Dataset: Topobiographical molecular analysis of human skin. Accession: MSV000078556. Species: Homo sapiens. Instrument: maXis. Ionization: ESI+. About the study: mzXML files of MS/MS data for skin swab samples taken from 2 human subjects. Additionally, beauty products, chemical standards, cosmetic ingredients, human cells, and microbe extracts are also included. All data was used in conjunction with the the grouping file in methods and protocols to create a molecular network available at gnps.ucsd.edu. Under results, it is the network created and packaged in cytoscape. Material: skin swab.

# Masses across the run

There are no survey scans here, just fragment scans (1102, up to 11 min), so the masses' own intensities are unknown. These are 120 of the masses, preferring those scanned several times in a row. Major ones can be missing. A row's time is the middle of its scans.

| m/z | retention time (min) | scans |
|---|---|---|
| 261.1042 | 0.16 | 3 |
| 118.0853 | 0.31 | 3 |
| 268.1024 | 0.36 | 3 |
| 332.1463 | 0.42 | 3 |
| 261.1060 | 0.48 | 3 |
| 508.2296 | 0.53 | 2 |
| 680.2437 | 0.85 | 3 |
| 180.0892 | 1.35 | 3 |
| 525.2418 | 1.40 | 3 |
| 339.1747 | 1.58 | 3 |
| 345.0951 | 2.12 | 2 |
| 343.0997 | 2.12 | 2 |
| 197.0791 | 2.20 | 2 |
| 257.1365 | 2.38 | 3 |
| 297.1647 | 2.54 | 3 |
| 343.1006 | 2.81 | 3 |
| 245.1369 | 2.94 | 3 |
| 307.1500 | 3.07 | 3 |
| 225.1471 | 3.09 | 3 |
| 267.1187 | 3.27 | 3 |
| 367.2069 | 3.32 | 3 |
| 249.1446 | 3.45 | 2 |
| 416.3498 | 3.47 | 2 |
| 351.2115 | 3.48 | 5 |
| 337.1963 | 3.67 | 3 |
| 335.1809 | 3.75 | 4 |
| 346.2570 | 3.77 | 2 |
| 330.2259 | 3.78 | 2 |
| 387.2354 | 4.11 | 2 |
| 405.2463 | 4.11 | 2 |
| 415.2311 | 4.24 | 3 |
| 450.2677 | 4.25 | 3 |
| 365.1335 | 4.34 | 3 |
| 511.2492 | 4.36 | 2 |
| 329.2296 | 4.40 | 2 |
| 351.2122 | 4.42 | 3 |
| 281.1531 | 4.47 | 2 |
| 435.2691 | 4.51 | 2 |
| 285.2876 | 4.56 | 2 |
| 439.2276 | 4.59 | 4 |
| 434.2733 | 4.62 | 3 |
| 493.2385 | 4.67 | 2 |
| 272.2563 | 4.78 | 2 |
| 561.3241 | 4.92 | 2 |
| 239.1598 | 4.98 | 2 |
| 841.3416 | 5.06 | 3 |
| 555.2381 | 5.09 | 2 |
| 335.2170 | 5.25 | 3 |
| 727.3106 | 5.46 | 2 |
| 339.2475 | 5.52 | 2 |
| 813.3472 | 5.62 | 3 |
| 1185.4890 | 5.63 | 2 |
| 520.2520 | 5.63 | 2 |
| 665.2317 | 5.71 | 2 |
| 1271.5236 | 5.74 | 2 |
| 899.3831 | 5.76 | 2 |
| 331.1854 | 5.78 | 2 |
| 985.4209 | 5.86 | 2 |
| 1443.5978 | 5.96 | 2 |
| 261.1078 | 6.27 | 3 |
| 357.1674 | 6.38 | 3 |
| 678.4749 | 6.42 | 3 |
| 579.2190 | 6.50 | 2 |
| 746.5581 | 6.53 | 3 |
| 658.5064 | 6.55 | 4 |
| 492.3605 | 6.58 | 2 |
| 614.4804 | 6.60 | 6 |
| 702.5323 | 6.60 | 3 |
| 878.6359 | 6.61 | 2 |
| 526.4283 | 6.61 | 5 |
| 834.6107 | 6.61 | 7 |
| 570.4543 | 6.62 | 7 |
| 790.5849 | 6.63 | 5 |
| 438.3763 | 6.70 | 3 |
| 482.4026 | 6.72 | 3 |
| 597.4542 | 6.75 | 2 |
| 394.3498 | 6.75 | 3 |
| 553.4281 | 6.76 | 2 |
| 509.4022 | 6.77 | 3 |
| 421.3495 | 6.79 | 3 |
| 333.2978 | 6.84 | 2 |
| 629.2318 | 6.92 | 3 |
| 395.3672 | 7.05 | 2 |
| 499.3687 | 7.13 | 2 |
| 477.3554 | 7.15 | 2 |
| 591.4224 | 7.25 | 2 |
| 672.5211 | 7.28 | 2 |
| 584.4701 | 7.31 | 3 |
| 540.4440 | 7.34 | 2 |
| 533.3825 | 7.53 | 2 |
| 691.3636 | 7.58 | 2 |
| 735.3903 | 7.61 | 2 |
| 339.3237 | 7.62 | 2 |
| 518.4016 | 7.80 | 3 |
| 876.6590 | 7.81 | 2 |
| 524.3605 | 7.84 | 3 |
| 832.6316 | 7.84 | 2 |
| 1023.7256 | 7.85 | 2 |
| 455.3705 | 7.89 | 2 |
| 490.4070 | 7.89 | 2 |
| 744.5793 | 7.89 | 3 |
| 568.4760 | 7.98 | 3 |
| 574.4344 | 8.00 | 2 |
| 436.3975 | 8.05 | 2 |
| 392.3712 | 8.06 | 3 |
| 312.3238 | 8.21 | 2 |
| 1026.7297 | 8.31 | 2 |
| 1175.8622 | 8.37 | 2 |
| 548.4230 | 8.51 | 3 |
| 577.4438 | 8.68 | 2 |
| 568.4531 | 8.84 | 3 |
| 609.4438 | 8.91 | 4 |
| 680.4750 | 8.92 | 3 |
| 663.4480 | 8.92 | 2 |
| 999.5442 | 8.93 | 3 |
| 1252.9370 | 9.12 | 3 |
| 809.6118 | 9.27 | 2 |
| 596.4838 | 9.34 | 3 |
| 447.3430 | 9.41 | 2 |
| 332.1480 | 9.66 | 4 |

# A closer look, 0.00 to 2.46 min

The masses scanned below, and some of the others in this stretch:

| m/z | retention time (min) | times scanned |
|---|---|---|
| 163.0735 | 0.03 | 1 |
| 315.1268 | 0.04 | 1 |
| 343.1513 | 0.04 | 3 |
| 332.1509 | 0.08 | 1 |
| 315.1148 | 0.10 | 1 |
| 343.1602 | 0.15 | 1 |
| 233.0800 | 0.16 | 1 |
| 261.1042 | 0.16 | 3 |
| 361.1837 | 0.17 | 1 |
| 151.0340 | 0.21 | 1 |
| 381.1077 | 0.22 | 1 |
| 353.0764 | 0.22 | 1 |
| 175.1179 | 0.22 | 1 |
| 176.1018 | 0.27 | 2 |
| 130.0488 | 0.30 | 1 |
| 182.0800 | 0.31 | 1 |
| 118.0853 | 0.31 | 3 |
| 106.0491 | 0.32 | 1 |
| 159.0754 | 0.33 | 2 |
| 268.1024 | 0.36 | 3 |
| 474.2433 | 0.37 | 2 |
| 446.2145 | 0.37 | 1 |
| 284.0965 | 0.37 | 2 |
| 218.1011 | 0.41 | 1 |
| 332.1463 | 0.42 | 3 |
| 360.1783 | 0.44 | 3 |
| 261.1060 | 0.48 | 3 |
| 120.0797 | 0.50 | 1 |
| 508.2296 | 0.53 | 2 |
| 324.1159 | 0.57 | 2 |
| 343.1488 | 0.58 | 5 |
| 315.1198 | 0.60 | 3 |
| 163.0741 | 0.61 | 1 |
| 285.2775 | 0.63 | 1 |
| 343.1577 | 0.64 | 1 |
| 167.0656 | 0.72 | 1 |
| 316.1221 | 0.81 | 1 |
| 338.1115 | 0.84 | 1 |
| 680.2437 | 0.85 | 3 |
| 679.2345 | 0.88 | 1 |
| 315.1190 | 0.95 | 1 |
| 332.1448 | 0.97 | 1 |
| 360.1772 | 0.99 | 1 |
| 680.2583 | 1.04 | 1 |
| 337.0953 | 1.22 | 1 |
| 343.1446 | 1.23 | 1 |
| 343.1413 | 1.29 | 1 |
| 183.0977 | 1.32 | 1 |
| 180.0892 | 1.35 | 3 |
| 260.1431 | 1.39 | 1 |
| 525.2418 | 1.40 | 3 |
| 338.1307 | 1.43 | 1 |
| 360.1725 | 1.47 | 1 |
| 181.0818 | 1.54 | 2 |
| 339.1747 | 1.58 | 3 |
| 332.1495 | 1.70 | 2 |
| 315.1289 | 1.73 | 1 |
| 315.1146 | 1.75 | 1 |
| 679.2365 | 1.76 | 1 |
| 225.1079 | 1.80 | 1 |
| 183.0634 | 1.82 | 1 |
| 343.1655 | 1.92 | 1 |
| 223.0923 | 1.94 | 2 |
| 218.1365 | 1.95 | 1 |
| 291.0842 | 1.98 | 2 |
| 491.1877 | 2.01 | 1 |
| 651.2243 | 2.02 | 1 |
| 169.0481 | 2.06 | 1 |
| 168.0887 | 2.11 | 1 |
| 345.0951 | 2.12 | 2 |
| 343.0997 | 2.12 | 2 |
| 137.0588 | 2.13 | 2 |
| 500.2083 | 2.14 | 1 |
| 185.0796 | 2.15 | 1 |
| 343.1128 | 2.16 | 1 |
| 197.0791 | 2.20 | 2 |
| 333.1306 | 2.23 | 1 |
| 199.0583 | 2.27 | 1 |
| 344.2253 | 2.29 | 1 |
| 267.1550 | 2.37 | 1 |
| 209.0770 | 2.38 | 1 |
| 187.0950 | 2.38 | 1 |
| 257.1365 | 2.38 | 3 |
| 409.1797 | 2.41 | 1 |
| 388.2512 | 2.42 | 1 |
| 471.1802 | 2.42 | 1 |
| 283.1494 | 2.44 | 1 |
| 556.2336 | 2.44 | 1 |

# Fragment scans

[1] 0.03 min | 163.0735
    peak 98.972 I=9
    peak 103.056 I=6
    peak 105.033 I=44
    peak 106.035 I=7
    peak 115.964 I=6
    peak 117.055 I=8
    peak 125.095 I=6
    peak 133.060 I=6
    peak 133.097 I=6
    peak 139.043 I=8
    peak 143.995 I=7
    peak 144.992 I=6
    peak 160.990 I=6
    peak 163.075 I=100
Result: The ion is C10H11O2+. A better scan would help confirm this.

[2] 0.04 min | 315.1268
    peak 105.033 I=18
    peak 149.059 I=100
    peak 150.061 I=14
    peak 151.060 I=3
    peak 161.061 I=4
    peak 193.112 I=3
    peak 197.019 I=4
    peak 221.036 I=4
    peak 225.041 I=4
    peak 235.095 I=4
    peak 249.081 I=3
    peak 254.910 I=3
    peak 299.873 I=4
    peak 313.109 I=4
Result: [M+H]+ of C18H18O5, probably Diethylene glycol dibenzoate, O=C(OCCOCCOC(=O)c1ccccc1)c1ccccc1.
Peak assignments:
105.033: C7H5O+ benzoyl
149.059: C9H9O2+ (*CCOC(=O)c1ccccc1)
235.095: C13H15O4+ (loss of C5H4O)
Possible structures for C18H18O5 [M+H]+ (probability):
Diethylene glycol dibenzoate, O=C(OCCOCCOC(=O)c1ccccc1)c1ccccc1: 86%
something else: 14%

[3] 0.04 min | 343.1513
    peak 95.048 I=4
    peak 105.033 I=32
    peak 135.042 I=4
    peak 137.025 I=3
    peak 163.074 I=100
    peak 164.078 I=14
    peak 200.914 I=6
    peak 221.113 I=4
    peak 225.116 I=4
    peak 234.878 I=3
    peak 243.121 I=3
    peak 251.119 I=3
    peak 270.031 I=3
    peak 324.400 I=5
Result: [M+H]+ of C20H22O5; probably Di(propylene glycol) dibenzoate, CC(COCC(C)OC(=O)c1ccccc1)OC(=O)c1ccccc1 or a near isomer.
Peak assignments:
95.048: C6H7O+
105.033: C7H5O+
163.074: C10H11O2+ (loss of C10H12O3)
Possible structures for C20H22O5 [M+H]+ (probability):
Di(propylene glycol) dibenzoate, CC(COCC(C)OC(=O)c1ccccc1)OC(=O)c1ccccc1: 30%
2-(2-benzoyloxypropoxy)propyl benzoate, CC(COC(=O)c1ccccc1)OCC(C)OC(=O)c1ccccc1: 11%
3-(3-benzoyloxypropoxy)propyl benzoate, O=C(OCCCOCCCOC(=O)c1ccccc1)c1ccccc1: 10%
2-(1-benzoyloxypropan-2-yloxy)propyl benzoate, CC(COC(=O)c1ccccc1)OC(C)COC(=O)c1ccccc1: 9%
something else: 40%

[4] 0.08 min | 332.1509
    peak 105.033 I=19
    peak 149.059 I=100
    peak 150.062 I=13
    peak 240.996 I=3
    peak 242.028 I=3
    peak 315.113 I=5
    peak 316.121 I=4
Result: Comes out with scan 2, and the two masses fit one molecule, C18H18O5, as [M+H]+ there and [M+NH4]+ here. Tentatively Diethylene glycol dibenzoate, O=C(OCCOCCOC(=O)c1ccccc1)c1ccccc1 (C18H18O5, [M+NH4]+). Class: Benzene and substituted derivatives.
Peak assignments:
105.033: C7H5O+
149.059: C9H9O2+ (loss of C9H13NO3)
Possible structures for C18H18O5 [M+NH4]+ (probability):
Diethylene glycol dibenzoate, O=C(OCCOCCOC(=O)c1ccccc1)c1ccccc1: 52%
something else: 48%

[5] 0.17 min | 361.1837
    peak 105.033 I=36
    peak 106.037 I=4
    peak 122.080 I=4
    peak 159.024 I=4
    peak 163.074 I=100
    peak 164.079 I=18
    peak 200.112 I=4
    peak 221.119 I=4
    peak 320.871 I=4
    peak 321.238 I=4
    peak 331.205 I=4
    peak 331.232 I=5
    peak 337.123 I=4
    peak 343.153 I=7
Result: Tentatively Di(propylene glycol) dibenzoate, CC(COCC(C)OC(=O)c1ccccc1)OC(=O)c1ccccc1 (C20H22O5, [M+NH4]+). The selected precursor is its M+1 isotope peak.

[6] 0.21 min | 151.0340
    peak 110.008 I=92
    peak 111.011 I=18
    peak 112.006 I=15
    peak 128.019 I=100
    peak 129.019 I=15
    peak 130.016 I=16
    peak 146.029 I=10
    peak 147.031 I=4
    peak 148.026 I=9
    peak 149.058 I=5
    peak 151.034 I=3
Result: Probably not a sample metabolite as such: magnesium adduct ion, MgC5H7N2O2+.

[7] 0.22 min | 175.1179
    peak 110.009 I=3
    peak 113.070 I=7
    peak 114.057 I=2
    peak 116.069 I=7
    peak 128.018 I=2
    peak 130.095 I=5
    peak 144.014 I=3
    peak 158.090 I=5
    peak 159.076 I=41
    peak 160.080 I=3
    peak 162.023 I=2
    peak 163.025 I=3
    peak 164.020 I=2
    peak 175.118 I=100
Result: Best ion formula, uncertain: C6H15N4O2+. A better scan would help confirm this.

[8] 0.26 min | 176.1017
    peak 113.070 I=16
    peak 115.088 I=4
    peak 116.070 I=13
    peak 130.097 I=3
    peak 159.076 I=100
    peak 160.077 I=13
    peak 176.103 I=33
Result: [M+H]+ of C6H13N3O3, probably Citrulline, NC(=O)NCCCC(N)C(=O)O. Class: Carboxylic acids and derivatives.
Peak assignments:
113.070: C5H9N2O+ (loss of CH5NO2)
115.088: C5H11N2O+ (loss of CH3NO2)
116.070: C5H10NO2+ (*CCCC(N)C(=O)O)
159.076: C6H11N2O3+ (loss of NH3)
176.103: C6H14N3O3+ (precursor)
Possible structures for C6H13N3O3 [M+H]+ (probability):
Citrulline, NC(=O)NCCCC(N)C(=O)O: 89%
something else: 11%

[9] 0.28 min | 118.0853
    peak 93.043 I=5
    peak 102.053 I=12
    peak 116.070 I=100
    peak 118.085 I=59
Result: The ion is C5H12NO2+.

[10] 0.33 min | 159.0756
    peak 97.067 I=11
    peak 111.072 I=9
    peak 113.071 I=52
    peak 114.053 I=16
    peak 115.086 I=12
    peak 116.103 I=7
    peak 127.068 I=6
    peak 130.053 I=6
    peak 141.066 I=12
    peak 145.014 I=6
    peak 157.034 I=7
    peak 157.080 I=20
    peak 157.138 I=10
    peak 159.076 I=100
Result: Comes out with scan 8, and the two masses fit one molecule, C6H13N3O3, as [M+H]+ there and [M+H-NH3]+ here. So this ion is probably C6H11N2O3+.
Peak assignments:
113.071: C5H9N2O+ (loss of CH2O2)
114.053: C5H8NO2+ (loss of CH3NO)
115.086: C5H11N2O+ (loss of CO2)
141.066: C6H9N2O2+ (loss of H2O)
159.076: C6H11N2O3+ (precursor)

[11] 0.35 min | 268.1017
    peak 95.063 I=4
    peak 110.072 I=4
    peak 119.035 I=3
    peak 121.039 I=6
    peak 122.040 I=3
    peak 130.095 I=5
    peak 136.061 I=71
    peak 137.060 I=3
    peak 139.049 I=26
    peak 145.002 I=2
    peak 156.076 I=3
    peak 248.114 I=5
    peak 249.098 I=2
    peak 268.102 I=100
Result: [M+H]+ of C10H13N5O4; probably Adenosine, Nc1ncnc2c1ncn2C1OC(CO)C(O)C1O or a near isomer.
Peak assignments:
110.072: C5H8N3+ (loss of C5H6N2O4)
121.039: C6H5N2O+ (loss of C4H9N3O3)
136.061: C5H6N5+ (loss of C5H8O4)
139.049: C6H7N2O2+ (loss of C4H7N3O2)
268.102: C10H14N5O4+ (precursor)
Possible structures for C10H13N5O4 [M+H]+ (probability):
Adenosine, Nc1ncnc2c1ncn2C1OC(CO)C(O)C1O: 47%
something else: 53%

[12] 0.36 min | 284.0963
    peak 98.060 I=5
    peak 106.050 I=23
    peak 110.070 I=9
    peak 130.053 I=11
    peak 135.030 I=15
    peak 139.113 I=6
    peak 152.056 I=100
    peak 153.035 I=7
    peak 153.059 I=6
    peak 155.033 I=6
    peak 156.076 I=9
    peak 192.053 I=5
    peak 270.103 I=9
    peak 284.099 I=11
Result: Best ion formula, uncertain: C10H14N5O5+.
Peak assignments:
98.060: C5H8NO+ (loss of C5H6N4O4)
106.050: C3H8NO3+ (loss of C7H6N4O2)
110.070: C5H8N3+ (loss of C5H6N2O5)
152.056: C5H6N5O+ (loss of C5H8O4)
156.076: C6H10N3O2+ (loss of C4H4N2O3)
284.099: C10H14N5O5+ (precursor)

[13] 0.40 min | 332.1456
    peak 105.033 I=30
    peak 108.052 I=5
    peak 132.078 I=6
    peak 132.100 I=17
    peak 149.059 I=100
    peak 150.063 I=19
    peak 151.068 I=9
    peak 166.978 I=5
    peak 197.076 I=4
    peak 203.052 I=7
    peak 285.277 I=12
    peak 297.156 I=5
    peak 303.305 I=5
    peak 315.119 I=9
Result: Best ion formula, uncertain: C18H22NO5+. A better scan would help confirm this.
Peak assignments:
105.033: C7H5O+
132.078: C9H10N+
132.100: C6H14NO2+
149.059: C9H9O2+ (loss of C9H13NO3)
315.119: C18H19O5+ (loss of NH3)

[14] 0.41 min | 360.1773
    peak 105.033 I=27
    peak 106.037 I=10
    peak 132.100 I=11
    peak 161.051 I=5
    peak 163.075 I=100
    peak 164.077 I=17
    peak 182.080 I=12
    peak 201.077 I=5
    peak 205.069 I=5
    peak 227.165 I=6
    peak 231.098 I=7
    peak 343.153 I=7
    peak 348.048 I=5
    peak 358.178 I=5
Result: Best ion formula, uncertain: C20H26NO5+.
Peak assignments:
105.033: C7H5O+
132.100: C6H14NO2+
163.075: C10H11O2+ (loss of C10H15NO3)
182.080: C9H12NO3+ (loss of C11H14O2)
231.098: C14H15O3+ (loss of C6H11NO2)
343.153: C20H23O5+ (loss of NH3)

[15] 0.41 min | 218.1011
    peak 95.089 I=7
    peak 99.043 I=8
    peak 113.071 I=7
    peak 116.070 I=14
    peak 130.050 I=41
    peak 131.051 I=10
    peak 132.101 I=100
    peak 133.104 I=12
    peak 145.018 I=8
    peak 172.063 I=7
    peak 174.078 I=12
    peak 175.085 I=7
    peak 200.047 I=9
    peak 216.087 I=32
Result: Best ion formula, uncertain: C9H16NO5+.
Peak assignments:
99.043: C5H7O2+ (loss of C4H9NO3)
116.070: C5H10NO2+ (loss of C4H6O3)
130.050: C5H8NO3+ (loss of C4H8O2)
132.101: C6H14NO2+ (loss of C3H2O3)

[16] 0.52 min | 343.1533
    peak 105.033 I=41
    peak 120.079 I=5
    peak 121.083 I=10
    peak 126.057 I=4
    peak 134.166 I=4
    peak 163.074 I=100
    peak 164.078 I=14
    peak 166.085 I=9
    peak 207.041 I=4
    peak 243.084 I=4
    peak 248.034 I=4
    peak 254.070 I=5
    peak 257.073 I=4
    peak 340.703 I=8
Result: Tentatively Di(propylene glycol) dibenzoate, CC(COCC(C)OC(=O)c1ccccc1)OC(=O)c1ccccc1 or a related isomer (C20H22O5, [M+H]+). A better scan would help confirm this.
Peak assignments:
105.033: C7H5O+
163.074: C10H11O2+ (loss of C10H12O3)
Possible structures for C20H22O5 [M+H]+ (probability):
Di(propylene glycol) dibenzoate, CC(COCC(C)OC(=O)c1ccccc1)OC(=O)c1ccccc1: 31%
2-(2-benzoyloxypropoxy)propyl benzoate, CC(COC(=O)c1ccccc1)OCC(C)OC(=O)c1ccccc1: 6%
3-(3-benzoyloxypropoxy)propyl benzoate, O=C(OCCCOCCCOC(=O)c1ccccc1)c1ccccc1: 6%
something else: 57%

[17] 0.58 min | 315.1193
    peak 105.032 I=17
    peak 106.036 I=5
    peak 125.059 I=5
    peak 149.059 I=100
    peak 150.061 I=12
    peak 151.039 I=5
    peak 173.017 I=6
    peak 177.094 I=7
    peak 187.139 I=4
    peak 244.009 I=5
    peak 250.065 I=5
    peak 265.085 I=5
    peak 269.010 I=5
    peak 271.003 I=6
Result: [M+H]+ of C18H18O5, probably Diethylene glycol dibenzoate, O=C(OCCOCCOC(=O)c1ccccc1)c1ccccc1. A better scan would help confirm this.
Peak assignments:
105.032: C7H5O+ benzoyl
125.059: C7H9O2+ (loss of C11H10O3)
149.059: C9H9O2+ (*CCOC(=O)c1ccccc1)
151.039: C8H7O3+ (loss of C10H12O2)
265.085: C17H13O3+
Possible structures for C18H18O5 [M+H]+ (probability):
Diethylene glycol dibenzoate, O=C(OCCOCCOC(=O)c1ccccc1)c1ccccc1: 75%
something else: 25%

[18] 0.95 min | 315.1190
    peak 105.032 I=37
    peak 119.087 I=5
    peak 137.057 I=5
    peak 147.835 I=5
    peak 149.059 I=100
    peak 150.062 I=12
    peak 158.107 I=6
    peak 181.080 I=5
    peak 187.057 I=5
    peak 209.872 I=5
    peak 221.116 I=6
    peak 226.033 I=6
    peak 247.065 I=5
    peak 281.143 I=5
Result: [M+H]+ of C18H18O5, probably Diethylene glycol dibenzoate, O=C(OCCOCCOC(=O)c1ccccc1)c1ccccc1. A better scan would help confirm this.
Peak assignments:
105.032: C7H5O+ benzoyl
137.057: C8H9O2+ (*COC(=O)c1ccccc1)
149.059: C9H9O2+ (*CCOC(=O)c1ccccc1)
187.057: C8H11O5+ (loss of C10H8)
Possible structures for C18H18O5 [M+H]+ (probability):
Diethylene glycol dibenzoate, O=C(OCCOCCOC(=O)c1ccccc1)c1ccccc1: 72%
something else: 28%

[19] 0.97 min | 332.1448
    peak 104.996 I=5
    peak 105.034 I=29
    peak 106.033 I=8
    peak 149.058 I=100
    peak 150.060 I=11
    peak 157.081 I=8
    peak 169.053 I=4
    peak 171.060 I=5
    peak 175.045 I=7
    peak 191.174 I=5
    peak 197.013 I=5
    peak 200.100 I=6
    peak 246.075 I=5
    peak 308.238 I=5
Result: Tentatively Diethylene glycol dibenzoate, O=C(OCCOCCOC(=O)c1ccccc1)c1ccccc1 or a related isomer (C18H18O5, [M+NH4]+).
Peak assignments:
105.034: C7H5O+
149.058: C9H9O2+ (loss of C9H13NO3)
246.075: C13H12NO4+ (loss of C5H10O)
Possible structures for C18H18O5 [M+NH4]+ (probability):
Diethylene glycol dibenzoate, O=C(OCCOCCOC(=O)c1ccccc1)c1ccccc1: 44%
something else: 56%

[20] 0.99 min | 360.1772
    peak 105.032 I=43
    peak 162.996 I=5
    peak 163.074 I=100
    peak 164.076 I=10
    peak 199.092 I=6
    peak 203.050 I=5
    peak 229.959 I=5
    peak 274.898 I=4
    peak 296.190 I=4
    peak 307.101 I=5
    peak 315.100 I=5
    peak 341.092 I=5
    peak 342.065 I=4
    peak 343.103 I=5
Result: Best ion formula, uncertain: C20H26NO5+. A better scan would help confirm this.
Peak assignments:
105.032: C7H5O+
163.074: C10H11O2+ (loss of C10H15NO3)

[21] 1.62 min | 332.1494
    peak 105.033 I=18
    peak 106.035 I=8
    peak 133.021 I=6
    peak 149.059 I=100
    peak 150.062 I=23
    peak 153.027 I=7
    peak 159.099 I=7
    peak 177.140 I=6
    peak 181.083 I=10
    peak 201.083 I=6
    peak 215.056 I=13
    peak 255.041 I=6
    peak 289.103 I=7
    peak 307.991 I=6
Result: [M+NH4]+ of C18H18O5, probably Diethylene glycol dibenzoate, O=C(OCCOCCOC(=O)c1ccccc1)c1ccccc1. A better scan would help confirm this.
Peak assignments:
105.033: C7H5O+ benzoyl
149.059: C9H9O2+ (*CCOC(=O)c1ccccc1)
159.099: C8H15O3+ (loss of C10H7NO2)
181.083: C10H13O3+ (*COCCOC(=O)c1ccccc1)
289.103: C16H17O5+ (loss of C2H5N)
Possible structures for C18H18O5 [M+NH4]+ (probability):
Diethylene glycol dibenzoate, O=C(OCCOCCOC(=O)c1ccccc1)c1ccccc1: 85%
something else: 15%

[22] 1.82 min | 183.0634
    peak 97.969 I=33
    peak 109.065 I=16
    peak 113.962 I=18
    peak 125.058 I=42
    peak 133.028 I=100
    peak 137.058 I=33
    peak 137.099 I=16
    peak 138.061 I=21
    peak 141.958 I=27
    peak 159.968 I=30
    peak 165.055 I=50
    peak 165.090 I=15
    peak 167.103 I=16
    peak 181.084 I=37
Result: Best ion formula, uncertain: C9H11O4+.

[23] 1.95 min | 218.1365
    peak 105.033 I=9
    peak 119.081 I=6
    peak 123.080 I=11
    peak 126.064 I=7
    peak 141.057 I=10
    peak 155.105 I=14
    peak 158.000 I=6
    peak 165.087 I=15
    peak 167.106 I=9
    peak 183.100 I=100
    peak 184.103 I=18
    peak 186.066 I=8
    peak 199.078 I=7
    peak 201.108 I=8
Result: Best ion formula, uncertain: C10H20NO4+.
Peak assignments:
105.033: C7H5O+
123.080: C8H11O+
155.105: C9H15O2+ (loss of CH5NO2)
183.100: C10H15O3+ (loss of H2O + NH3)

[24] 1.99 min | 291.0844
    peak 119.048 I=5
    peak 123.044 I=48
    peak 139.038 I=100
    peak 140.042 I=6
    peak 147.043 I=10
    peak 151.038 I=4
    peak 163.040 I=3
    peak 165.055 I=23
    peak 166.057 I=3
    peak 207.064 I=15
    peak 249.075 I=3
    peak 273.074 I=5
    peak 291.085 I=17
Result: [M+H]+ of C15H14O6, probably epicatechin, Oc1cc(O)c2c(c1)OC(c1ccc(O)c(O)c1)C(O)C2.
Peak assignments:
119.048: C8H7O+ (loss of C7H8O5)
123.044: C7H7O2+ (loss of C8H8O4)
139.038: C7H7O3+ (loss of C8H8O3)
147.043: C9H7O2+ (loss of C6H8O4)
165.055: C9H9O3+ (loss of C6H6O3)
207.064: C11H11O4+ (loss of C4H4O2)
273.074: C15H13O5+ (loss of H2O)
291.085: C15H15O6+ (precursor)
Possible structures for C15H14O6 [M+H]+ (probability):
epicatechin, Oc1cc(O)c2c(c1)OC(c1ccc(O)c(O)c1)C(O)C2: 83%
something else: 17%

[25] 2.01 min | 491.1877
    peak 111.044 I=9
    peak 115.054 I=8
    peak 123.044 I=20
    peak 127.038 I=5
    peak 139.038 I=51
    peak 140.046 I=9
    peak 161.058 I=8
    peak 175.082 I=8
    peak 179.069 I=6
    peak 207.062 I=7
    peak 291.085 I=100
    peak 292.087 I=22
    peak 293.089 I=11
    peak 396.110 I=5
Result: Best ion formula, uncertain: C25H31O10+.
Peak assignments:
111.044: C6H7O2+
115.054: C9H7+
123.044: C7H7O2+
127.038: C6H7O3+
139.038: C7H7O3+
161.058: C10H9O2+
179.069: C10H11O3+
207.062: C11H11O4+
291.085: C15H15O6+

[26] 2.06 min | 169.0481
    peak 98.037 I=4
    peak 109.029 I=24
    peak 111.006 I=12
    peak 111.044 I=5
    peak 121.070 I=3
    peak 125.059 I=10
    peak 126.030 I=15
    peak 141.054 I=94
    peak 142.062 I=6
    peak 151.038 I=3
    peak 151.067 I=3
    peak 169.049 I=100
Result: C8H9O4+; most likely C8H8O4 as [M+H]+. No structure assigned.
Peak assignments:
109.029: C6H5O2+ (loss of C2H4O2)
111.006: C5H3O3+ (loss of C3H6O)
111.044: C6H7O2+ (loss of C2H2O2)
125.059: C7H9O2+ (loss of CO2)
141.054: C7H9O3+ (loss of CO)
169.049: C8H9O4+ (precursor)

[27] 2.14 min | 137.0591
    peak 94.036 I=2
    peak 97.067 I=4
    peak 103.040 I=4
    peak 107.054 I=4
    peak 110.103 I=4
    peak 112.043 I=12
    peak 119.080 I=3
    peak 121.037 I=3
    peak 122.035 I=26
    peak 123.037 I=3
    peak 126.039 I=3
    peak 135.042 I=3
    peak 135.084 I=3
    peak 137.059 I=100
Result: Best ion formula, uncertain: C8H9O2+. A better scan would help confirm this.

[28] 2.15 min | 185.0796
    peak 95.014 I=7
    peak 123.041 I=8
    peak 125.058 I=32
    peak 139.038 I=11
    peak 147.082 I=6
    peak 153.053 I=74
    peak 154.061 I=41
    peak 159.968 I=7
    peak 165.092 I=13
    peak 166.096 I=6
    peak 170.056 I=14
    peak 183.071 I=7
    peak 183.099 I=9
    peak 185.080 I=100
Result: Tentatively 3,4,5-Trimethoxyphenol, COc1cc(O)cc(OC)c1OC (C9H12O4, [M+H]+).
Peak assignments:
125.058: C7H9O2+ (loss of C2H4O2)
139.038: C7H7O3+ (loss of C2H6O)
153.053: C8H9O3+ (loss of CH4O)
185.080: C9H13O4+ (precursor)
Possible structures for C9H12O4 [M+H]+ (probability):
3,4,5-Trimethoxyphenol, COc1cc(O)cc(OC)c1OC: 58%
2,4,5-trimethoxyphenol, COc1cc(OC)c(OC)cc1O: 4%
something else: 38%

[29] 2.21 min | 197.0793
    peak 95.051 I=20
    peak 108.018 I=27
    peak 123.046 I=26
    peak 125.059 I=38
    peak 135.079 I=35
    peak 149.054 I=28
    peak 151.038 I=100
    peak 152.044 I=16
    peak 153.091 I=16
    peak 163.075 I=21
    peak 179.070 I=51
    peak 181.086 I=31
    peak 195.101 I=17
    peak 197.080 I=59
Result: Best ion formula, uncertain: C10H13O4+.
Peak assignments:
125.059: C7H9O2+ (loss of C3H4O2)
135.079: C9H11O+ (loss of CH2O3)
151.038: C8H7O3+ (loss of C2H6O)
153.091: C9H13O2+ (loss of CO2)
179.070: C10H11O3+ (loss of H2O)
197.080: C10H13O4+ (precursor)

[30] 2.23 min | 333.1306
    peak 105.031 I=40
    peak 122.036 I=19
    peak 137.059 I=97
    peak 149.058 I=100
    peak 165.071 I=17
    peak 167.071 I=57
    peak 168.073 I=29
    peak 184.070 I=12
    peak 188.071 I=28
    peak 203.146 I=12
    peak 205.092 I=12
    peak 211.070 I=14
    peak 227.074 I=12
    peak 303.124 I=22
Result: Best ion formula, uncertain: C18H21O6+. A better scan would help confirm this.
Peak assignments:
137.059: C8H9O2+ (loss of C10H12O4)
149.058: C9H9O2+ (loss of C9H12O4)
167.071: C9H11O3+ (loss of C9H10O3)
303.124: C17H19O5+ (loss of CH2O)

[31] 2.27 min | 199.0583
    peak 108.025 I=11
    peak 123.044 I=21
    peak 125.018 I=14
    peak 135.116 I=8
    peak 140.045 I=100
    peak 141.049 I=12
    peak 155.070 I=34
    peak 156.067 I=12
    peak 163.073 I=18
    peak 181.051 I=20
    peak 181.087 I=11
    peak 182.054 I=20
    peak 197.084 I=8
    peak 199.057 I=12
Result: Tentatively Syringic acid, COc1cc(C(=O)O)cc(OC)c1O (C9H10O5, [M+H]+). Class: Benzene and substituted derivatives.
Peak assignments:
123.044: C7H7O2+ (loss of C2H4O3)
155.070: C8H11O3+ (loss of CO2)
199.057: C9H11O5+ (precursor)
Possible structures for C9H10O5 [M+H]+ (probability):
Syringic acid, COc1cc(C(=O)O)cc(OC)c1O: 58%
3-Hydroxy-4,5-dimethoxybenzoic acid, COc1cc(C(=O)O)cc(O)c1OC: 13%
something else: 29%

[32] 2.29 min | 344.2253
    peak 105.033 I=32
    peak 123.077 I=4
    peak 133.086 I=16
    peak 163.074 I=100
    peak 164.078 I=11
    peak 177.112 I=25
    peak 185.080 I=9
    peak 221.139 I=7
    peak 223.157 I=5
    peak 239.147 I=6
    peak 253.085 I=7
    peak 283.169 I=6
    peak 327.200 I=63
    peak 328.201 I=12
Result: [M+NH4]+ of C14H30O8, probably heptaethylene glycol, OCCOCCOCCOCCOCCOCCOCCO.
Peak assignments:
105.033: C7H5O+
133.086: C6H13O3+ (*CCOCCOCCO)
163.074: C10H11O2+
177.112: C8H17O4+ (*CCOCCOCCOCCO)
185.080: C9H13O4+
239.147: C10H23O6+ (*OCCOCCOCCOCCOCCO)
327.200: C14H31O8+ (loss of NH3)
Possible structures for C14H30O8 [M+NH4]+ (probability):
heptaethylene glycol, OCCOCCOCCOCCOCCOCCOCCO: 86%
something else: 14%

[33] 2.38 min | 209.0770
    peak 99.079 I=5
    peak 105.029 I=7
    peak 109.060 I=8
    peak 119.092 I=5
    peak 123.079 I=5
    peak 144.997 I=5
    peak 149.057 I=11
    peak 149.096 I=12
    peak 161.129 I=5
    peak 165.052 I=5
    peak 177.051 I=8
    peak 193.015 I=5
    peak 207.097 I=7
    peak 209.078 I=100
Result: Best ion formula, uncertain: C9H14NaO4+. Another ion of the same compound would help confirm this.

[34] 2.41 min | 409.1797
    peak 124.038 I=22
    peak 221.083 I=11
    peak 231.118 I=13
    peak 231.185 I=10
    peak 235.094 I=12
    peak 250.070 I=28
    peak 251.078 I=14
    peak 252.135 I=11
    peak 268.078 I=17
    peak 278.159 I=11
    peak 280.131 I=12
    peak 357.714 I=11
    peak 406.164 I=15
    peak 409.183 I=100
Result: Best ion formula, uncertain: C19H30NaO8+. Another ion of the same compound would help confirm this.

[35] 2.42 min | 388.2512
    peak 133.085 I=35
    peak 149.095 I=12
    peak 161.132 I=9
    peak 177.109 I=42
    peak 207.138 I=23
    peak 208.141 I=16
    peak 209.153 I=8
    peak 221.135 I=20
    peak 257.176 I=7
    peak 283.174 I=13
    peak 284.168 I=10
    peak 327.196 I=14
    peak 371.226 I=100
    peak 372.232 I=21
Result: [M+NH4]+ of C16H34O9, probably Octaethylene glycol, OCCOCCOCCOCCOCCOCCOCCOCCO. A better scan would help confirm this.
Peak assignments:
133.085: C6H13O3+ (*CCOCCOCCO)
149.095: C10H13O+
161.132: C12H17+
207.138: C13H19O2+
209.153: C13H21O2+
257.176: C14H25O4+
283.174: C12H27O7+ (*OCCOCCOCCOCCOCCOCCO)
284.168: C11H26NO7+ (loss of C5H12O2)
327.196: C14H31O8+ (*OCCOCCOCCOCCOCCOCCOCCO)
371.226: C16H35O9+ (loss of NH3)
Possible structures for C16H34O9 [M+NH4]+ (probability):
Octaethylene glycol, OCCOCCOCCOCCOCCOCCOCCOCCO: 81%
something else: 19%

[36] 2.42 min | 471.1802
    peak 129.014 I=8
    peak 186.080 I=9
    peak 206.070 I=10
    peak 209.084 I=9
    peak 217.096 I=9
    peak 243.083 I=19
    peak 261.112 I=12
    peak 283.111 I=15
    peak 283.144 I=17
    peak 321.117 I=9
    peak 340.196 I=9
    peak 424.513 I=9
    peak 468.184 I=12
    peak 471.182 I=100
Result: Tentatively Tarazepide, CN1C(=O)C(NC(=O)c2cc3cccc4c3n2CCC4)N=C(c2ccccc2)c2ccccc21 (C28H24N4O2, [M+Na]+).

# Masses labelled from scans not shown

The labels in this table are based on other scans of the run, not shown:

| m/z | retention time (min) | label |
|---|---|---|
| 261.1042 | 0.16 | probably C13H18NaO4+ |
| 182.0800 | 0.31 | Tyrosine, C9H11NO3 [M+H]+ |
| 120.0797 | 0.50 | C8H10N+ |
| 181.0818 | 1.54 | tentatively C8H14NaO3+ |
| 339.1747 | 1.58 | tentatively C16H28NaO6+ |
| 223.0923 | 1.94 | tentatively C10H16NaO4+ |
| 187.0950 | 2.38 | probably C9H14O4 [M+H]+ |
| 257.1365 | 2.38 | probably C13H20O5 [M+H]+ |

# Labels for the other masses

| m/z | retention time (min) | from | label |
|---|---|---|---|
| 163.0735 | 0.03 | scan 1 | probably C10H11O2+ |
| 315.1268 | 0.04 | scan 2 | likely Diethylene glycol dibenzoate, C18H18O5 [M+H]+, usually a lab contaminant |
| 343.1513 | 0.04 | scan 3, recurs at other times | likely Di(propylene glycol) dibenzoate or an isomer, C20H22O5 [M+H]+, usually a lab contaminant (perhaps background, or a peak's tail) |
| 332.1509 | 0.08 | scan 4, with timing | probably [M+NH4]+ of the molecule that gives 315.1268 (likely Diethylene glycol dibenzoate), usually a lab contaminant |
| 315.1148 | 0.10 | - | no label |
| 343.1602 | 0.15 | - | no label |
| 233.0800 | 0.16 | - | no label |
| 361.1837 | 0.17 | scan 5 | perhaps an isotope peak of C20H26NO5+ |
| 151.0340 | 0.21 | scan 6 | probably a magnesium adduct ion |
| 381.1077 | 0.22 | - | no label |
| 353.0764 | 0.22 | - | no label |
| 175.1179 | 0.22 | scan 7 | tentatively C6H15N4O2+ |
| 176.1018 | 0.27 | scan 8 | likely Citrulline, C6H13N3O3 [M+H]+ |
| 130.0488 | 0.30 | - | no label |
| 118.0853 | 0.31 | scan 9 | probably C5H12NO2+ |
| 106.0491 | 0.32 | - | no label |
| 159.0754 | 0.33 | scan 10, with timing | probably [M+H-NH3]+ of the molecule that gives 176.1018 (likely Citrulline) |
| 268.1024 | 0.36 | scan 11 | likely Adenosine or an isomer, C10H13N5O4 [M+H]+ |
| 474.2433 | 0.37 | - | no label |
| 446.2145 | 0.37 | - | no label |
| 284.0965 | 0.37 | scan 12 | tentatively C10H14N5O5+ |
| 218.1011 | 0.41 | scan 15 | tentatively C9H16NO5+ |
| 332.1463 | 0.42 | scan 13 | tentatively C18H22NO5+ |
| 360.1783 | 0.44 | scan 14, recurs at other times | tentatively C20H26NO5+ (perhaps background, or a peak's tail) |
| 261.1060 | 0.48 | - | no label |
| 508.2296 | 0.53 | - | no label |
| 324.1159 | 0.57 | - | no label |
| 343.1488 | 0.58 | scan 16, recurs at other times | tentatively Di(propylene glycol) dibenzoate or an isomer, C20H22O5 [M+H]+, usually a lab contaminant (perhaps background, or a peak's tail) |
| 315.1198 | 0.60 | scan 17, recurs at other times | likely Diethylene glycol dibenzoate, C18H18O5 [M+H]+, usually a lab contaminant (perhaps background, or a peak's tail) |
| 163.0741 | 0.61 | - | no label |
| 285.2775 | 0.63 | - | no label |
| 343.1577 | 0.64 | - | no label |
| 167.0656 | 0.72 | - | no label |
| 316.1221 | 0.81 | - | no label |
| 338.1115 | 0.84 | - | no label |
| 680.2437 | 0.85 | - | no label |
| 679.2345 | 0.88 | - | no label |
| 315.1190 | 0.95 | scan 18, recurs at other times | likely Diethylene glycol dibenzoate, C18H18O5 [M+H]+, usually a lab contaminant (perhaps background, or a peak's tail) |
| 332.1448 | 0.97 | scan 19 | tentatively Diethylene glycol dibenzoate or an isomer, C18H18O5 [M+NH4]+, usually a lab contaminant |
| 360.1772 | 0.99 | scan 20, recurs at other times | tentatively C20H26NO5+ (perhaps background, or a peak's tail) |
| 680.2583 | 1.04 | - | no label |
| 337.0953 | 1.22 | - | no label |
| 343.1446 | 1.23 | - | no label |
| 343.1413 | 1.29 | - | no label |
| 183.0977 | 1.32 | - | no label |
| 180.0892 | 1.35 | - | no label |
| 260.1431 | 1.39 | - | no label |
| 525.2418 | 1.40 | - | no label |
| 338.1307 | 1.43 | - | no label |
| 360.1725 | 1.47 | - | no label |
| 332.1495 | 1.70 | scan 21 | likely Diethylene glycol dibenzoate, C18H18O5 [M+NH4]+, usually a lab contaminant |
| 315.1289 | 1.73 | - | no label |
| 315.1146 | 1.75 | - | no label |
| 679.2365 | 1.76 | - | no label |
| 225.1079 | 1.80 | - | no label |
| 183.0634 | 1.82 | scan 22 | tentatively C9H11O4+ |
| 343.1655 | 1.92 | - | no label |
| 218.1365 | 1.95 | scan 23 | tentatively C10H20NO4+ |
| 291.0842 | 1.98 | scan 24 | likely epicatechin, C15H14O6 [M+H]+ |
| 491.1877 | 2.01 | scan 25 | tentatively C25H31O10+ |
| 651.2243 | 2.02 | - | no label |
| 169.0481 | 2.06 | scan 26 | probably C8H8O4 [M+H]+ |
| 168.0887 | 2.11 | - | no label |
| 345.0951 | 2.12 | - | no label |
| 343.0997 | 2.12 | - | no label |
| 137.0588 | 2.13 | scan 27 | tentatively C8H9O2+ |
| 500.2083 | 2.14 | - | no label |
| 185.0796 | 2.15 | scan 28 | tentatively 3,4,5-Trimethoxyphenol, C9H12O4 [M+H]+ |
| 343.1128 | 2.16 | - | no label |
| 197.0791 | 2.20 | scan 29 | tentatively C10H13O4+ |
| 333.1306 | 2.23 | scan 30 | tentatively C18H21O6+ |
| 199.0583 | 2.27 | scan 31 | tentatively Syringic acid, C9H10O5 [M+H]+ |
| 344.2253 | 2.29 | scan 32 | likely heptaethylene glycol, C14H30O8 [M+NH4]+, usually a lab contaminant |
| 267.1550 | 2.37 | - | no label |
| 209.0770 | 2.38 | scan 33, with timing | probably [M+Na]+ of the molecule that gives 187.0950 (C9H14O4) |
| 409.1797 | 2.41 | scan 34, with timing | tentatively C19H30NaO8+, though it may just be [M+K]+ of the molecule that gives 388.2512 (likely Octaethylene glycol), usually a lab contaminant |
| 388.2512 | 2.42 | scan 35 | likely Octaethylene glycol, C16H34O9 [M+NH4]+, usually a lab contaminant |
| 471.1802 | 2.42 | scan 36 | tentatively Tarazepide, C28H24N4O2 [M+Na]+ |
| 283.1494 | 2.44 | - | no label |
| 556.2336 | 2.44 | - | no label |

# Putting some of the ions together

- At 0.04 min, 2 masses probably come from one molecule, likely Diethylene glycol dibenzoate (C18H18O5), usually a lab contaminant: 315.1268 [M+H]+ and 332.1509 [M+NH4]+.
- At 0.27 min, 2 masses probably come from one molecule, likely Citrulline (C6H13N3O3): 176.1018 [M+H]+ and 159.0754 [M+H-NH3]+.
- At 2.38 min, 2 masses probably come from one molecule, C9H14O4: 187.0950 [M+H]+ and 209.0770 [M+Na]+.